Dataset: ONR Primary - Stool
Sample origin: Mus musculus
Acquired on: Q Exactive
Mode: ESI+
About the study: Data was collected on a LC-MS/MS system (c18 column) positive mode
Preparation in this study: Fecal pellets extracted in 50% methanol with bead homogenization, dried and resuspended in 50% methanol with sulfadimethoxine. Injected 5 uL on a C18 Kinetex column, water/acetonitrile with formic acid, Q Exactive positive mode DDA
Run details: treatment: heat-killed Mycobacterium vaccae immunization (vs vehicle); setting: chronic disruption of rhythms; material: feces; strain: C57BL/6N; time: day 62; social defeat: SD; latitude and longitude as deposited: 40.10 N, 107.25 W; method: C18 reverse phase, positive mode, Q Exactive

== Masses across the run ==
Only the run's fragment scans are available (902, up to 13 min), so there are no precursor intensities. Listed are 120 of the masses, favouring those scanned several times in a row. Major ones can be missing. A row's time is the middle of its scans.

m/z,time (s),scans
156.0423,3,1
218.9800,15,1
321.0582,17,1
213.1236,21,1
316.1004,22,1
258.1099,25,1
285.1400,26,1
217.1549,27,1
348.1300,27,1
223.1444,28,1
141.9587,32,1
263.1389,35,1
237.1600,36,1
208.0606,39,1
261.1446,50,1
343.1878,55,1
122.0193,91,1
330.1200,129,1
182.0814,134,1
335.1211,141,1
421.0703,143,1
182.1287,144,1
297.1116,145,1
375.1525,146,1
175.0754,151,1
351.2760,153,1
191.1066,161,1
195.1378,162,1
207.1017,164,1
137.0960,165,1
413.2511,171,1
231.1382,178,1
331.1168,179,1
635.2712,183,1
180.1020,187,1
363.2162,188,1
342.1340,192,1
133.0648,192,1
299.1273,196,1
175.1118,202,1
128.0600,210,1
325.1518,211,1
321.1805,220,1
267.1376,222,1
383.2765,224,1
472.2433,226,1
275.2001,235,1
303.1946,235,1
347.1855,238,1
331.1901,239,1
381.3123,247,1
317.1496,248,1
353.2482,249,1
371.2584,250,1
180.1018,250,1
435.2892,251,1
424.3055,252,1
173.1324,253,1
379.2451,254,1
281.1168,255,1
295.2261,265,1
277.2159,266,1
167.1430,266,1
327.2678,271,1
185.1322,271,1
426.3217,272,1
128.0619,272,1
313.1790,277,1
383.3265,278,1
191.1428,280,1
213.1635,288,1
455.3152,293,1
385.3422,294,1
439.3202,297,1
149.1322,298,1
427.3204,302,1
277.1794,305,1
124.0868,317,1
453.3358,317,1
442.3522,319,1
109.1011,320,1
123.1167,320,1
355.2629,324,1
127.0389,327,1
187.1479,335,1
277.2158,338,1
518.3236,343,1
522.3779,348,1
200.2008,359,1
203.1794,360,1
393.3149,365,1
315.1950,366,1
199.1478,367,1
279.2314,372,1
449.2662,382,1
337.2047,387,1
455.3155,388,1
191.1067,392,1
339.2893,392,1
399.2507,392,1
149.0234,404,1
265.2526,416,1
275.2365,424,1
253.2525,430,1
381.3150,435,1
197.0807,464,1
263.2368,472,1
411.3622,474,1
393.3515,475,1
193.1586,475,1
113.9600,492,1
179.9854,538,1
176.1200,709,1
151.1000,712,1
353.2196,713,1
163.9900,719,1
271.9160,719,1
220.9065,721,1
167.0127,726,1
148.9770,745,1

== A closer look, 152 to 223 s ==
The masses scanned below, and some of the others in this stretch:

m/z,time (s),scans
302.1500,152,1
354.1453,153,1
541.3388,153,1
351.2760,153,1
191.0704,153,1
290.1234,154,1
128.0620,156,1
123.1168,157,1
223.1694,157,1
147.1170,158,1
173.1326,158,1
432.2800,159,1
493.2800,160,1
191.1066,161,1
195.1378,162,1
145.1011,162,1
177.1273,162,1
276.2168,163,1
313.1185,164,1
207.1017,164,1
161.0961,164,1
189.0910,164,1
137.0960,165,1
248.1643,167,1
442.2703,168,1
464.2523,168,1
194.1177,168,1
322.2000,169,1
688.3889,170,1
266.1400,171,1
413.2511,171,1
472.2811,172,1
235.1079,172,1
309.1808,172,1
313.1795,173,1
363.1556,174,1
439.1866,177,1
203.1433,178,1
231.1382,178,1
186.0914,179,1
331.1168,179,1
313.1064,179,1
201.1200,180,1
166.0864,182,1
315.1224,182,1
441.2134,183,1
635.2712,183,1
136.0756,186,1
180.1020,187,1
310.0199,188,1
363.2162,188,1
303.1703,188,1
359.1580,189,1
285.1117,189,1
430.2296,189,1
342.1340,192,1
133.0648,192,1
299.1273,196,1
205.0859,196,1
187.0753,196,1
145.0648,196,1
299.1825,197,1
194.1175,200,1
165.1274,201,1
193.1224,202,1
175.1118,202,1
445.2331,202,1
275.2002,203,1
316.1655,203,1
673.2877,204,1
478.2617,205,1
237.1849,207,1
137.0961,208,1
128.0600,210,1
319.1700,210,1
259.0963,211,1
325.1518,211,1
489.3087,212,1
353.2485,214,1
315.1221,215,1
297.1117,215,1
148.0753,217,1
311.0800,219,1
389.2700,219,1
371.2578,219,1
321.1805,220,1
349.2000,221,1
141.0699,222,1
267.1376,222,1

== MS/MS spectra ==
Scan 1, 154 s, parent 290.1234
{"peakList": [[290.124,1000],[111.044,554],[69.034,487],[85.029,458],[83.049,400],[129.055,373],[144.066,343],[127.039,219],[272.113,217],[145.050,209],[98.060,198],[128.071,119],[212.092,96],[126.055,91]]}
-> The ion is C12H20NO7+.
Fragment ions: 290.124 C12H20NO7+ (precursor) | 272.113 C12H18NO6+ loss of H2O | 212.092 C10H14NO4+ loss of C2H6O3 | 145.050 C6H9O4+ | 144.066 C6H10NO3+ | 129.055 C6H9O3+ | 128.071 C6H10NO2+ | 127.039 C6H7O3+ | 126.055 C6H8NO2+ | 111.044 C6H7O2+ | 98.060 C5H8NO+ | 85.029 C4H5O2+ | 83.049 C5H7O+ | 69.034 C4H5O+

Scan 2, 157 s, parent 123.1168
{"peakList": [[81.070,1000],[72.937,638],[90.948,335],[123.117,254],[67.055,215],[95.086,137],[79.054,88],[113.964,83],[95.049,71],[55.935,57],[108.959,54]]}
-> The ion is C9H15+. A better scan would help confirm this.
Fragment ions: 123.117 C9H15+ (precursor) | 95.086 C7H11+ loss of C2H4 | 81.070 C6H9+ loss of C3H6 | 79.054 C6H7+ loss of C3H8 | 67.055 C5H7+ loss of C4H8

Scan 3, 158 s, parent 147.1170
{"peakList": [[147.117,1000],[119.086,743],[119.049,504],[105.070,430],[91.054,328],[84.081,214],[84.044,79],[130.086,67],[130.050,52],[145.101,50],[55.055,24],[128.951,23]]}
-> Neutral losses: C2H4 to 119.086, C3H6 to 105.070, C4H8 to 91.054. Fragments with one fitting formula: 145.101 C11H13+, 119.086 C9H11+, 105.070 C8H9+, 91.054 C7H7+. Commonly read as 91.054 (benzyl or tropylium), though other structures fit.

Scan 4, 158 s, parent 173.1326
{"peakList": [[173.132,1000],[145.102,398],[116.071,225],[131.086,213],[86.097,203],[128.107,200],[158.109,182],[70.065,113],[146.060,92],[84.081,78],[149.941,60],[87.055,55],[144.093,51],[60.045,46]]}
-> Neutral losses: C2H4 to 145.102, C3H6 to 131.086. Fragments with one fitting formula: 145.102 C11H13+, 131.086 C10H11+.

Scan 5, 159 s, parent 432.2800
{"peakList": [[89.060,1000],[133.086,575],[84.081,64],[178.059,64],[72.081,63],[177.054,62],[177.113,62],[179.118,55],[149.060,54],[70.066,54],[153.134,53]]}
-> Likely Nonaethylene glycol, OCCOCCOCCOCCOCCOCCOCCOCCOCCO (C18H38O10, [M+NH4]+). Likely class: Organooxygen compounds.
Fragment ions: 177.113 C8H17O4+ | 177.054 C10H9O3+ | 149.060 C9H9O2+ | 133.086 C6H13O3+ | 89.060 C4H9O2+
Chance of each structure for C18H38O10 [M+NH4]+: Nonaethylene glycol, OCCOCCOCCOCCOCCOCCOCCOCCOCCO 84% | other 16%

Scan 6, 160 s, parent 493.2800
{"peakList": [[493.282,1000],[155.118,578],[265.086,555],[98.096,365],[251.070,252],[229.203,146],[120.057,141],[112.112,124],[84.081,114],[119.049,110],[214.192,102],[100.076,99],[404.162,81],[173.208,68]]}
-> [M+H]+ of C28H36N4O4; a weak lead is O=C1C2c3cc(ccc3OC2c2ccc(O)cc2)C2CC(O)=NCCCN1CCCCNCCCN2 or something close to it.
Fragment ions: 493.282 C28H37N4O4+ (precursor) | 265.086 C17H13O3+ | 251.070 C16H11O3+ | 229.203 C11H25N4O+ | 214.192 C11H24N3O+ | 155.118 C8H15N2O+ | 120.057 C8H8O+• | 119.049 C8H7O+ | 112.112 C7H14N+ | 100.076 C5H10NO+ | 98.096 C6H12N+ | 84.081 C5H10N+
Chance of each structure for C28H36N4O4 [M+H]+: O=C1C2c3cc(ccc3OC2c2ccc(O)cc2)C2CC(O)=NCCCN1CCCCNCCCN2 35% | O=C1CC2NCCCNCCCCN(CCCN1)C(=O)C=Cc1ccc(O)c(c1)Oc1ccc2cc1 12% | O=C1CC2NCCCNCCCCN(CCCN1)C(=O)C1c3c(cccc32)OC1c1ccc(O)cc1 11% | O=C1CC2NCCCCNCCCN(CCCN1)C(=O)C1c3cc2ccc3OC1c1ccc(O)cc1 6% | other 36%

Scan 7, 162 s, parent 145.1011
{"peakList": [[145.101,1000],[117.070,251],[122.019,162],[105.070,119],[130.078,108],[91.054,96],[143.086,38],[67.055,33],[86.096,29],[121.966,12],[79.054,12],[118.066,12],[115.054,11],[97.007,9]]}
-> Neutral losses: C2H4 to 117.070, C6H6 to 67.055. Fragments with one fitting formula: 143.086 C11H11+, 117.070 C9H9+, 105.070 C8H9+, 91.054 C7H7+, 67.055 C5H7+. Commonly read as 91.054 (benzyl or tropylium), though other structures fit.

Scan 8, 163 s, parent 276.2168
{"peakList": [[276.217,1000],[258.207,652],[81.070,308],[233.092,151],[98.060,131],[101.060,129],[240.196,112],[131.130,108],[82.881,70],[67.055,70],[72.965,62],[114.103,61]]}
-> The ion is C14H30NO4+.
Fragment ions: 276.217 C14H30NO4+ (precursor) | 258.207 C14H28NO3+ loss of H2O | 240.196 C14H26NO2+ loss of 2 H2O | 101.060 C5H9O2+ | 98.060 C5H8NO+ | 81.070 C6H9+ | 67.055 C5H7+

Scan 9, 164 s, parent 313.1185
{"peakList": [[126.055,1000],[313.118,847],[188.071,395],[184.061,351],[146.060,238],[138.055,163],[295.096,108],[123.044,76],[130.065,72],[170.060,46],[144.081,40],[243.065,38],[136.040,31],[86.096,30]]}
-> [M+H]+ of C17H16N2O4; best candidate, uncertain: Calipyridone C, Cc1cc(O)cc(=O)n1C(Cc1c[nH]c2ccccc12)C(=O)O.
Fragment ions: 313.118 C17H17N2O4+ (precursor) | 188.071 C11H10NO2+ | 184.061 C8H10NO4+ | 170.060 C11H8NO+ | 146.060 C9H8NO+ | 144.081 C10H10N+ | 138.055 C7H8NO2+ | 130.065 C9H8N+ | 126.055 C6H8NO2+ | 123.044 C7H7O2+
Chance of each structure for C17H16N2O4 [M+H]+: Calipyridone C, Cc1cc(O)cc(=O)n1C(Cc1c[nH]c2ccccc12)C(=O)O 51% | other 49%

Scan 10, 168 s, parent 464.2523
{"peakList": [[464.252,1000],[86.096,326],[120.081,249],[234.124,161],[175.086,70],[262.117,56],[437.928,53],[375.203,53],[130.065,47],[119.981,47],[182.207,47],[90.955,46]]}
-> Ion C25H35N3NaO4+, likely [M+Na]+ of C25H35N3O4; structure open. Likely class: Phenols. This ion alone may not settle the call.
Fragment ions: 464.252 C25H35N3NaO4+ (precursor) | 175.086 C10H11N2O+ | 130.065 C9H8N+ | 120.081 C8H10N+ | 86.096 C5H12N+

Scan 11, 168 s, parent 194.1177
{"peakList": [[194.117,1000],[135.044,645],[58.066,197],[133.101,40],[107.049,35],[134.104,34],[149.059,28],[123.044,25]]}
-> [M]+ of C11H16NO2; best candidate, uncertain: (4-carboxyphenyl)methyl-trimethylazanium, C[N+](C)(C)Cc1ccc(C(=O)O)cc1.
Fragment ions: 194.117 C11H16NO2+ (precursor) | 149.059 C9H9O2+ loss of C2H7N | 135.044 C8H7O2+ loss of C3H9N | 133.101 C10H13+ loss of CH3NO2 | 107.049 C7H7O+ loss of C4H9NO | 58.066 C3H8N+
Chance of each structure for C11H16NO2 [M]+: (4-carboxyphenyl)methyl-trimethylazanium, C[N+](C)(C)Cc1ccc(C(=O)O)cc1 56% | (3-carboxyphenyl)methyl-trimethylazanium, C[N+](C)(C)Cc1cccc(C(=O)O)c1 6% | other 38%

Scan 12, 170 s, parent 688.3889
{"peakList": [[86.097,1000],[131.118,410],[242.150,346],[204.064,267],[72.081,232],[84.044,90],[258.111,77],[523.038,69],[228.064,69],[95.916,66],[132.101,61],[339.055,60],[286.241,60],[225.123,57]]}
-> Ion C30H54N7O11+, likely [M+H]+ of C30H53N7O11; structure open. A better scan would help confirm this.
Fragment ions: 242.150 C11H20N3O3+ | 228.064 C9H6N7O+ | 225.123 C11H17N2O3+ | 204.064 C7H6N7O+ | 131.118 C6H15N2O+ | 86.097 C5H12N+ | 84.044 C4H6NO+ | 72.081 C4H10N+

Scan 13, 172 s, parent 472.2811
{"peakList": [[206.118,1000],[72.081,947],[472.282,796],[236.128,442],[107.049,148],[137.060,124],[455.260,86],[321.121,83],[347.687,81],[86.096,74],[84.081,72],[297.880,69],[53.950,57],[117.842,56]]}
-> Best ion formula, uncertain: C26H38N3O5+.
Fragment ions: 472.282 C26H38N3O5+ (precursor) | 236.128 C13H18NO3+ | 206.118 C12H16NO2+ | 137.060 C8H9O2+ | 107.049 C7H7O+ | 86.096 C5H12N+ | 84.081 C5H10N+ | 72.081 C4H10N+
Chance of each structure for C26H37N3O5 [M+H]+: COc1cc(CCC(=O)NCCCCNCCCNC(=O)CCc2ccc(O)cc2)ccc1O (in silico) 11% | other 89%

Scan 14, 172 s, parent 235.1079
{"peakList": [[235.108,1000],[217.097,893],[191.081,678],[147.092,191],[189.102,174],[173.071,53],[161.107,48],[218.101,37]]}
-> [M+H]+ of C12H14N2O3; best candidate, uncertain: 4-(2-hydroxyethyl)-6,7-dimethyl-1H-quinoxaline-2,3-dione, Cc1cc2[nH]c(=O)c(=O)n(CCO)c2cc1C.
Fragment ions: 235.108 C12H15N2O3+ (precursor) | 217.097 C12H13N2O2+ loss of H2O | 191.081 C10H11N2O2+ loss of C2H4O | 189.102 C11H13N2O+ loss of CH2O2 | 173.071 C10H9N2O+ loss of C2H6O2 | 161.107 C10H13N2+ loss of C2H2O3 | 147.092 C9H11N2+ loss of C3H4O3
Chance of each structure for C12H14N2O3 [M+H]+: 4-(2-hydroxyethyl)-6,7-dimethyl-1H-quinoxaline-2,3-dione, Cc1cc2[nH]c(=O)c(=O)n(CCO)c2cc1C 56% | other 44%

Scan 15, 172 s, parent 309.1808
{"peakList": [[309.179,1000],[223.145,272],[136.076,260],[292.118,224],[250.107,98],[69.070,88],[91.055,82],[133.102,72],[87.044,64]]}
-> Neutral losses: C3H9N to 250.107. Fragments with one fitting formula: 136.076 C8H10NO+, 133.102 C10H13+, 91.055 C7H7+, 87.044 C4H7O2+, 69.070 C5H9+. Commonly read as 136.076 (tyrosine immonium), 91.055 (benzyl or tropylium), though other structures fit.

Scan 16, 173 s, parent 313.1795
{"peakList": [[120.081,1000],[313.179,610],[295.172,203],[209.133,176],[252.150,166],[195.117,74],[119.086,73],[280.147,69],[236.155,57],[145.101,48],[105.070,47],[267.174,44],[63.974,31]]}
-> Fragments with one fitting formula: 120.081 C8H10N+, 119.086 C9H11+. Commonly read as 120.081 (phenylalanine immonium), though other structures fit.

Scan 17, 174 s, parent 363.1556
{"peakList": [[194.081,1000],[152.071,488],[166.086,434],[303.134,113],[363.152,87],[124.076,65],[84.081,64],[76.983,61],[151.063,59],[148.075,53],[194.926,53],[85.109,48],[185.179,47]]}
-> Best ion formula, uncertain: C18H23N2O6+.
Fragment ions: 363.152 C18H23N2O6+ (precursor) | 303.134 C16H19N2O4+ loss of C2H4O2 | 194.081 C10H12NO3+ | 166.086 C9H12NO2+ | 152.071 C8H10NO2+ | 124.076 C7H10NO+ | 84.081 C5H10N+

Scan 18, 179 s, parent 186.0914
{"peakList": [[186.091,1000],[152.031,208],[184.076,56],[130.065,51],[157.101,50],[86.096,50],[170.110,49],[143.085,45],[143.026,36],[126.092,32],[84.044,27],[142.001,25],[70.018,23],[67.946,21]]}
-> Best ion formula, uncertain: C12H12NO+. A better scan would help confirm this.

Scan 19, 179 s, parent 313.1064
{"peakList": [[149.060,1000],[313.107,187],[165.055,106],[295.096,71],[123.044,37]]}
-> Ion C18H17O5+, likely [M+H]+ of C18H16O5; structure open.
Fragment ions: 313.107 C18H17O5+ (precursor) | 295.096 C18H15O4+ loss of H2O | 165.055 C9H9O3+ | 149.060 C9H9O2+

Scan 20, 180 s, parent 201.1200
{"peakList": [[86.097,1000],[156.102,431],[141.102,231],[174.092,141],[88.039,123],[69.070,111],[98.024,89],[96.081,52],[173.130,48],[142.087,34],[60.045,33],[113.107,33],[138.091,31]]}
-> Fragments with one fitting formula: 86.097 C5H12N+. Commonly read as 86.097 (leucine or isoleucine immonium), though other structures fit.

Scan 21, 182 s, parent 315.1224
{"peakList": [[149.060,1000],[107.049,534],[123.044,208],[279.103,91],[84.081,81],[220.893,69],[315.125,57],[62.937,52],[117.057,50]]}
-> Ion C18H19O5+, likely [M+H]+ of C18H18O5; structure open. Likely class: Furanoid lignans.
Fragment ions: 315.125 C18H19O5+ (precursor) | 279.103 C18H15O3+ loss of 2 H2O | 149.060 C9H9O2+ | 123.044 C7H7O2+ | 107.049 C7H7O+
Chance of each structure for C18H18O5 [M+H]+: 4-Hydroxyenterolactone, O=C1OCC(Cc2cccc(O)c2)C1Cc1ccc(O)c(O)c1 23% | 4'-Hydroxyenterolactone, O=C1OCC(Cc2ccc(O)c(O)c2)C1Cc1cccc(O)c1 20% | 5-Hydroxyenterolactone, O=C1OCC(Cc2cccc(O)c2)C1Cc1cc(O)cc(O)c1 6% | 2'-Hydroxyenterolactone, O=C1OCC(Cc2cccc(O)c2O)C1Cc1cccc(O)c1 5% | other 46%

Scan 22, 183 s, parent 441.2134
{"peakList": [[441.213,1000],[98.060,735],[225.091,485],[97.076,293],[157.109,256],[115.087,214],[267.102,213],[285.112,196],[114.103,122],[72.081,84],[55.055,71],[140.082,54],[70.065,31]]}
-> Ion C23H29N4O5+, likely [M+H]+ of C23H28N4O5; structure open.
Fragment ions: 441.213 C23H29N4O5+ (precursor) | 285.112 C17H17O4+ | 267.102 C17H15O3+ | 225.091 C15H13O2+ | 157.109 C6H13N4O+ | 140.082 C6H10N3O+ | 115.087 C5H11N2O+ | 114.103 C5H12N3+ | 98.060 C5H8NO+ | 97.076 C5H9N2+ | 72.081 C4H10N+ | 70.065 C4H8N+ | 55.055 C4H7+
Chance of each structure for C23H28N4O5 [M+H]+: N=C(N)NCCCCNC(=O)C1c2cc(CCC(=O)O)ccc2OC1c1ccc(O)cc1 (in silico) 13% | N=C(N)NCCCCNC(=O)C1C(c2ccc(O)cc2)C(C(=O)O)C1c1ccc(O)cc1 (in silico) 3% | other 84%

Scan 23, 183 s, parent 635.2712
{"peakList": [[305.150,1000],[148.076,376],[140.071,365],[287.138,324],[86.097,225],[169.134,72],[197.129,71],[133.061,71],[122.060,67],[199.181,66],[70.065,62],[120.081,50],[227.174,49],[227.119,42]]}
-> Fragments with one fitting formula: 169.134 C9H17N2O+, 140.071 C7H10NO2+, 122.060 C7H8NO+, 86.097 C5H12N+, 70.065 C4H8N+. Commonly read as 86.097 (leucine or isoleucine immonium), though other structures fit.

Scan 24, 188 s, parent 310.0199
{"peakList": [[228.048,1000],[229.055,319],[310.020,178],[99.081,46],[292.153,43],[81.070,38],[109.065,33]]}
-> Best ion formula, uncertain: C13H12NO4S2+.
Fragment ions: 310.020 C13H12NO4S2+ (precursor) | 229.055 C13H11NOS+• | 228.048 C13H10NOS+ loss of H2O3S

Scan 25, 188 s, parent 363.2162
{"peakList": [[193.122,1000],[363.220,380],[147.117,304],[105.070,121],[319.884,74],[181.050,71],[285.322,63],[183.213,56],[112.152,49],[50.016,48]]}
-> Ion C21H31O5+, likely [M+H]+ of C21H30O5; structure open.
Fragment ions: 363.220 C21H31O5+ (precursor) | 193.122 C12H17O2+ | 181.050 C9H9O4+ | 147.117 C11H15+ | 105.070 C8H9+

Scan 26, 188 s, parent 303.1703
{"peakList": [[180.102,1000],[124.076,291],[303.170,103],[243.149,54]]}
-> Ion C17H23N2O3+, likely [M+H]+ of C17H22N2O3; structure open.
Fragment ions: 303.170 C17H23N2O3+ (precursor) | 243.149 C15H19N2O+ loss of C2H4O2 | 180.102 C10H14NO2+ | 124.076 C7H10NO+
Chance of each structure for C17H22N2O3 [M+H]+: CCC1=C(C)C(=O)NC1=Cc1[nH]c(C)c(CCC(=O)O)c1C 17% | CCC1=C(C)C(=O)NC1=Cc1[nH]c(C)c(CC(=O)OC)c1C 4% | C=CC1=C(C)C(Cc2[nH]cc(CCC(=O)OC)c2C)NC1=O 4% | other 75%

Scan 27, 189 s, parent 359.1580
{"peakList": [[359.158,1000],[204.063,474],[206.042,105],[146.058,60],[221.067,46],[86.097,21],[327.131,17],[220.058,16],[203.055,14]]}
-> Best ion formula, uncertain: C17H24N2NaO5+.
Fragment ions: 359.158 C17H24N2NaO5+ (precursor) | 206.042 C8H9NNaO4+ | 204.063 C9H11NNaO3+ | 146.058 C7H9NNaO+ | 86.097 C5H12N+

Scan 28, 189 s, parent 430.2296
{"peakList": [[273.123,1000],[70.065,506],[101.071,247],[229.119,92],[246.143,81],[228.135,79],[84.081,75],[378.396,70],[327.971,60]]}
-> Ion C18H32N5O7+, likely [M+H]+ of C18H31N5O7; structure open. A better scan would help confirm this.
Fragment ions: 273.123 C15H17N2O3+ | 229.119 C10H17N2O4+ | 228.135 C10H18N3O3+ | 101.071 C4H9N2O+ | 84.081 C5H10N+ | 70.065 C4H8N+
Chance of each structure for C18H31N5O7 [M+H]+: CC(C)C(NC(=O)C(CCC(N)=O)NC(=O)C(CO)NC(=O)C1CCCN1)C(=O)O (in silico) 17% | other 83%

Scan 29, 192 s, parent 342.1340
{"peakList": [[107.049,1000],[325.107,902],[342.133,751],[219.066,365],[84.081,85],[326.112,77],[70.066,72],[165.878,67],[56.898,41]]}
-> The ion is C19H20NO5+.
Fragment ions: 342.133 C19H20NO5+ (precursor) | 325.107 C19H17O5+ loss of NH3 | 219.066 C12H11O4+ | 107.049 C7H7O+ | 84.081 C5H10N+ | 70.066 C4H8N+

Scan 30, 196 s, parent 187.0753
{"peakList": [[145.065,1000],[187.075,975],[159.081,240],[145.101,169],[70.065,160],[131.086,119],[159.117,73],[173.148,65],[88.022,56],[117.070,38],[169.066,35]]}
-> Neutral losses: CO to 159.081, C2H2O to 145.065. Fragments with one fitting formula: 131.086 C10H11+, 70.065 C4H8N+. Commonly read as 70.065 (proline immonium), though other structures fit.

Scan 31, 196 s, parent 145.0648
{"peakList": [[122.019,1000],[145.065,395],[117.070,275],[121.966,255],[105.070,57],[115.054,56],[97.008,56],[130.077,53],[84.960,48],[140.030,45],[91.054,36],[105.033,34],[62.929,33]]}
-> The ion is C10H9O+. A better scan would help confirm this. Much of the strong signal is not assigned to this ion.

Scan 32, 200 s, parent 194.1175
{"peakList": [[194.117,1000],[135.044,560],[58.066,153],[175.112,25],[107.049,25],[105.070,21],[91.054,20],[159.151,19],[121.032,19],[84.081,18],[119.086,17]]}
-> [M]+ of C11H16NO2; best candidate, uncertain: (4-carboxyphenyl)methyl-trimethylazanium, C[N+](C)(C)Cc1ccc(C(=O)O)cc1.
Fragment ions: 194.117 C11H16NO2+ (precursor) | 135.044 C8H7O2+ loss of C3H9N | 107.049 C7H7O+ loss of C4H9NO | 58.066 C3H8N+
Chance of each structure for C11H16NO2 [M]+: (4-carboxyphenyl)methyl-trimethylazanium, C[N+](C)(C)Cc1ccc(C(=O)O)cc1 56% | (3-carboxyphenyl)methyl-trimethylazanium, C[N+](C)(C)Cc1cccc(C(=O)O)c1 6% | other 38%

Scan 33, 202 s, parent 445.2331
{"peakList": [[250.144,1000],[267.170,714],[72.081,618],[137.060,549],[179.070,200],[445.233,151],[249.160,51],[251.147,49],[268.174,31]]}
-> [M+H]+ of C24H32N2O6; best candidate, uncertain: JBIR-94, COc1cc(CCC(=O)NCCCCNC(=O)CCc2ccc(O)c(OC)c2)ccc1O. Likely class: Phenols.
Fragment ions: 445.233 C24H33N2O6+ (precursor) | 267.170 C14H23N2O3+ | 250.144 C14H20NO3+ | 249.160 C14H21N2O2+ | 179.070 C10H11O3+ | 137.060 C8H9O2+ | 72.081 C4H10N+
Chance of each structure for C24H32N2O6 [M+H]+: JBIR-94, COc1cc(CCC(=O)NCCCCNC(=O)CCc2ccc(O)c(OC)c2)ccc1O 70% | other 30%

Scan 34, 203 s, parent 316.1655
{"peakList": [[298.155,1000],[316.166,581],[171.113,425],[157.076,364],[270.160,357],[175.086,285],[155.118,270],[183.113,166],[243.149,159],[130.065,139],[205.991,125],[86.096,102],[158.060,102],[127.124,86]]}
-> Level 3: C17H21N3O3 | [M+H]+ | O=C1C(CC(C)C)NC(=O)C2CC3(O)c4ccccc4NC3N12 or isomer. (Organoheterocyclic compounds / Indoles and derivatives).
Fragment ions: 316.166 C17H22N3O3+ (precursor) | 298.155 C17H20N3O2+ loss of H2O | 270.160 C16H20N3O+ loss of CH2O2 | 243.149 C15H19N2O+ loss of C2H3NO2 | 183.113 C9H15N2O2+ | 175.086 C10H11N2O+ | 171.113 C8H15N2O2+ | 158.060 C10H8NO+ | 157.076 C10H9N2+ | 155.118 C8H15N2O+ | 130.065 C9H8N+ | 127.124 C7H15N2+ | 86.096 C5H12N+

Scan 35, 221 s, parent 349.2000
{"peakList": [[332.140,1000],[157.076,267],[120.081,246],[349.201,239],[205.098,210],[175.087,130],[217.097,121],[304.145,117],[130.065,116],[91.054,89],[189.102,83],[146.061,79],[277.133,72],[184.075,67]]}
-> Fragments with one fitting formula: 157.076 C10H9N2+, 130.065 C9H8N+, 120.081 C8H10N+, 91.054 C7H7+. Commonly read as 120.081 (phenylalanine immonium), though other structures fit.

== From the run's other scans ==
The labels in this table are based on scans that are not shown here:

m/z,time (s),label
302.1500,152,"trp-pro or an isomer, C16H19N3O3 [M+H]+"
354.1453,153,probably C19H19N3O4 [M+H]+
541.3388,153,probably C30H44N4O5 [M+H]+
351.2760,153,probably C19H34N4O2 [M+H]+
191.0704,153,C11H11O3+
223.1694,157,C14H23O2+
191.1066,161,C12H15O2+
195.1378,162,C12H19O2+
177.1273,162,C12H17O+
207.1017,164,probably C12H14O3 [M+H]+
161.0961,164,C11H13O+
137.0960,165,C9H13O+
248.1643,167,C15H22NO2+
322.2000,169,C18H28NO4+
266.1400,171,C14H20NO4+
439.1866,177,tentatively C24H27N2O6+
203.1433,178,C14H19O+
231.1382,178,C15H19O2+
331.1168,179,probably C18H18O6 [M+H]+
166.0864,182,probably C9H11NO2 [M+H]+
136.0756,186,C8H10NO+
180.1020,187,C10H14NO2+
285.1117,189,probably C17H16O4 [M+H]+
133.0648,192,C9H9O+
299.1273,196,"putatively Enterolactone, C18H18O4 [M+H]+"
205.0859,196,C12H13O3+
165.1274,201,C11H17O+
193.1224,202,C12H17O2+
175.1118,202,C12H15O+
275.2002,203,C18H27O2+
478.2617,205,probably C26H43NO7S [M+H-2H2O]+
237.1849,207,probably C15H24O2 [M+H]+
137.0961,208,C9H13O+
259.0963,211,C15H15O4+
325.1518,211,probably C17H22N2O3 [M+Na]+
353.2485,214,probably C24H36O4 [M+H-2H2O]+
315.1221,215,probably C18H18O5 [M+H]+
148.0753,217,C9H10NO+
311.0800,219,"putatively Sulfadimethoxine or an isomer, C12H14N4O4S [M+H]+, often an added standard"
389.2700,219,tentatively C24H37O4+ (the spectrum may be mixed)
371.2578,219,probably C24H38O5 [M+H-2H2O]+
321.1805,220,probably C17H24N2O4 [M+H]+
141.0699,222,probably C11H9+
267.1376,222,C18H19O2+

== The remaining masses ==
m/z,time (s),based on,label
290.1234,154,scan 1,C12H20NO7+
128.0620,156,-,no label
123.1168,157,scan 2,probably C9H15+
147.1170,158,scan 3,no label
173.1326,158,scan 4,no label
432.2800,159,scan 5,"likely Nonaethylene glycol, C18H38O10 [M+NH4]+, usually a lab contaminant"
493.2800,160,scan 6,"tentatively O=C1C2c3cc(ccc3OC2c2ccc(O)cc2)C2CC(O)=NCCCN1CCCCNCCCN2 or an isomer, C28H36N4O4 [M+H]+"
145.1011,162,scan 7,no label
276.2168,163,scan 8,C14H30NO4+
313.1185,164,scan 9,"tentatively Calipyridone C, C17H16N2O4 [M+H]+"
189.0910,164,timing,probably [M+H-H2O]+ of the molecule that gives 207.1017 (C12H14O3)
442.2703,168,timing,probably [M+H]+ of the molecule that gives 464.2523 (C25H35N3O4)
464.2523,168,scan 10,probably C25H35N3O4 [M+Na]+
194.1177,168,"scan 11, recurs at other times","tentatively (4-carboxyphenyl)methyl-trimethylazanium, C11H16NO2 [M]+, usually a lab contaminant (perhaps background, or a peak's tail)"
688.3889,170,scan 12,probably C30H53N7O11 [M+H]+
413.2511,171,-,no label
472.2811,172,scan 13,tentatively C26H38N3O5+
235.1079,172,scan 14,"tentatively 4-(2-hydroxyethyl)-6,7-dimethyl-1H-quinoxaline-2,3-dione, C12H14N2O3 [M+H]+"
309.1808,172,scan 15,no label
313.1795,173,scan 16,no label
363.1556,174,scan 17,tentatively C18H23N2O6+
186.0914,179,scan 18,tentatively C12H12NO+
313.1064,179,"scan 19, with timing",probably [M+H-H2O]+ of the molecule that gives 331.1168 (C18H18O6)
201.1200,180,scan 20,no label
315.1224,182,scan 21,probably C18H18O5 [M+H]+
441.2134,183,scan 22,probably C23H28N4O5 [M+H]+
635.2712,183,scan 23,no label
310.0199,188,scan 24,tentatively C13H12NO4S2+
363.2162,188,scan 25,probably C21H30O5 [M+H]+
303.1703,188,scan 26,probably C17H22N2O3 [M+H]+
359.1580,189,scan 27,tentatively C17H24N2NaO5+
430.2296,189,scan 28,probably C18H31N5O7 [M+H]+
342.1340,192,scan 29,C19H20NO5+
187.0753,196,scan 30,no label
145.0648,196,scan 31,probably C10H9O+ (the spectrum may be mixed)
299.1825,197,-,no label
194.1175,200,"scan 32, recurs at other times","tentatively (4-carboxyphenyl)methyl-trimethylazanium, C11H16NO2 [M]+, usually a lab contaminant (perhaps background, or a peak's tail)"
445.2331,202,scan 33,"tentatively JBIR-94, C24H32N2O6 [M+H]+"
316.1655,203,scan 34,"tentatively CC(C)CC1NC(=O)C2CC3(O)c4ccccc4NC3N2C1=O or an isomer, C17H21N3O3 [M+H]+"
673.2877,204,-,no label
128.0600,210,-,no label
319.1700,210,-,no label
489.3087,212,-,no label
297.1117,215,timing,probably [M+H-H2O]+ of the molecule that gives 315.1221 (C18H18O5)
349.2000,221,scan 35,no label

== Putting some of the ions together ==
- At 164 s, 2 masses probably come from one molecule, C12H14O3: 207.1017 [M+H]+ and 189.0910 [M+H-H2O]+.
- At 168 s, 2 masses probably come from one molecule, C25H35N3O4: 464.2523 [M+Na]+ and 442.2703 [M+H]+.
- At 179 s, 2 masses probably come from one molecule, C18H18O6: 331.1168 [M+H]+ and 313.1064 [M+H-H2O]+.
- At 215 s, 2 masses probably come from one molecule, C18H18O5: 315.1221 [M+H]+ and 297.1117 [M+H-H2O]+.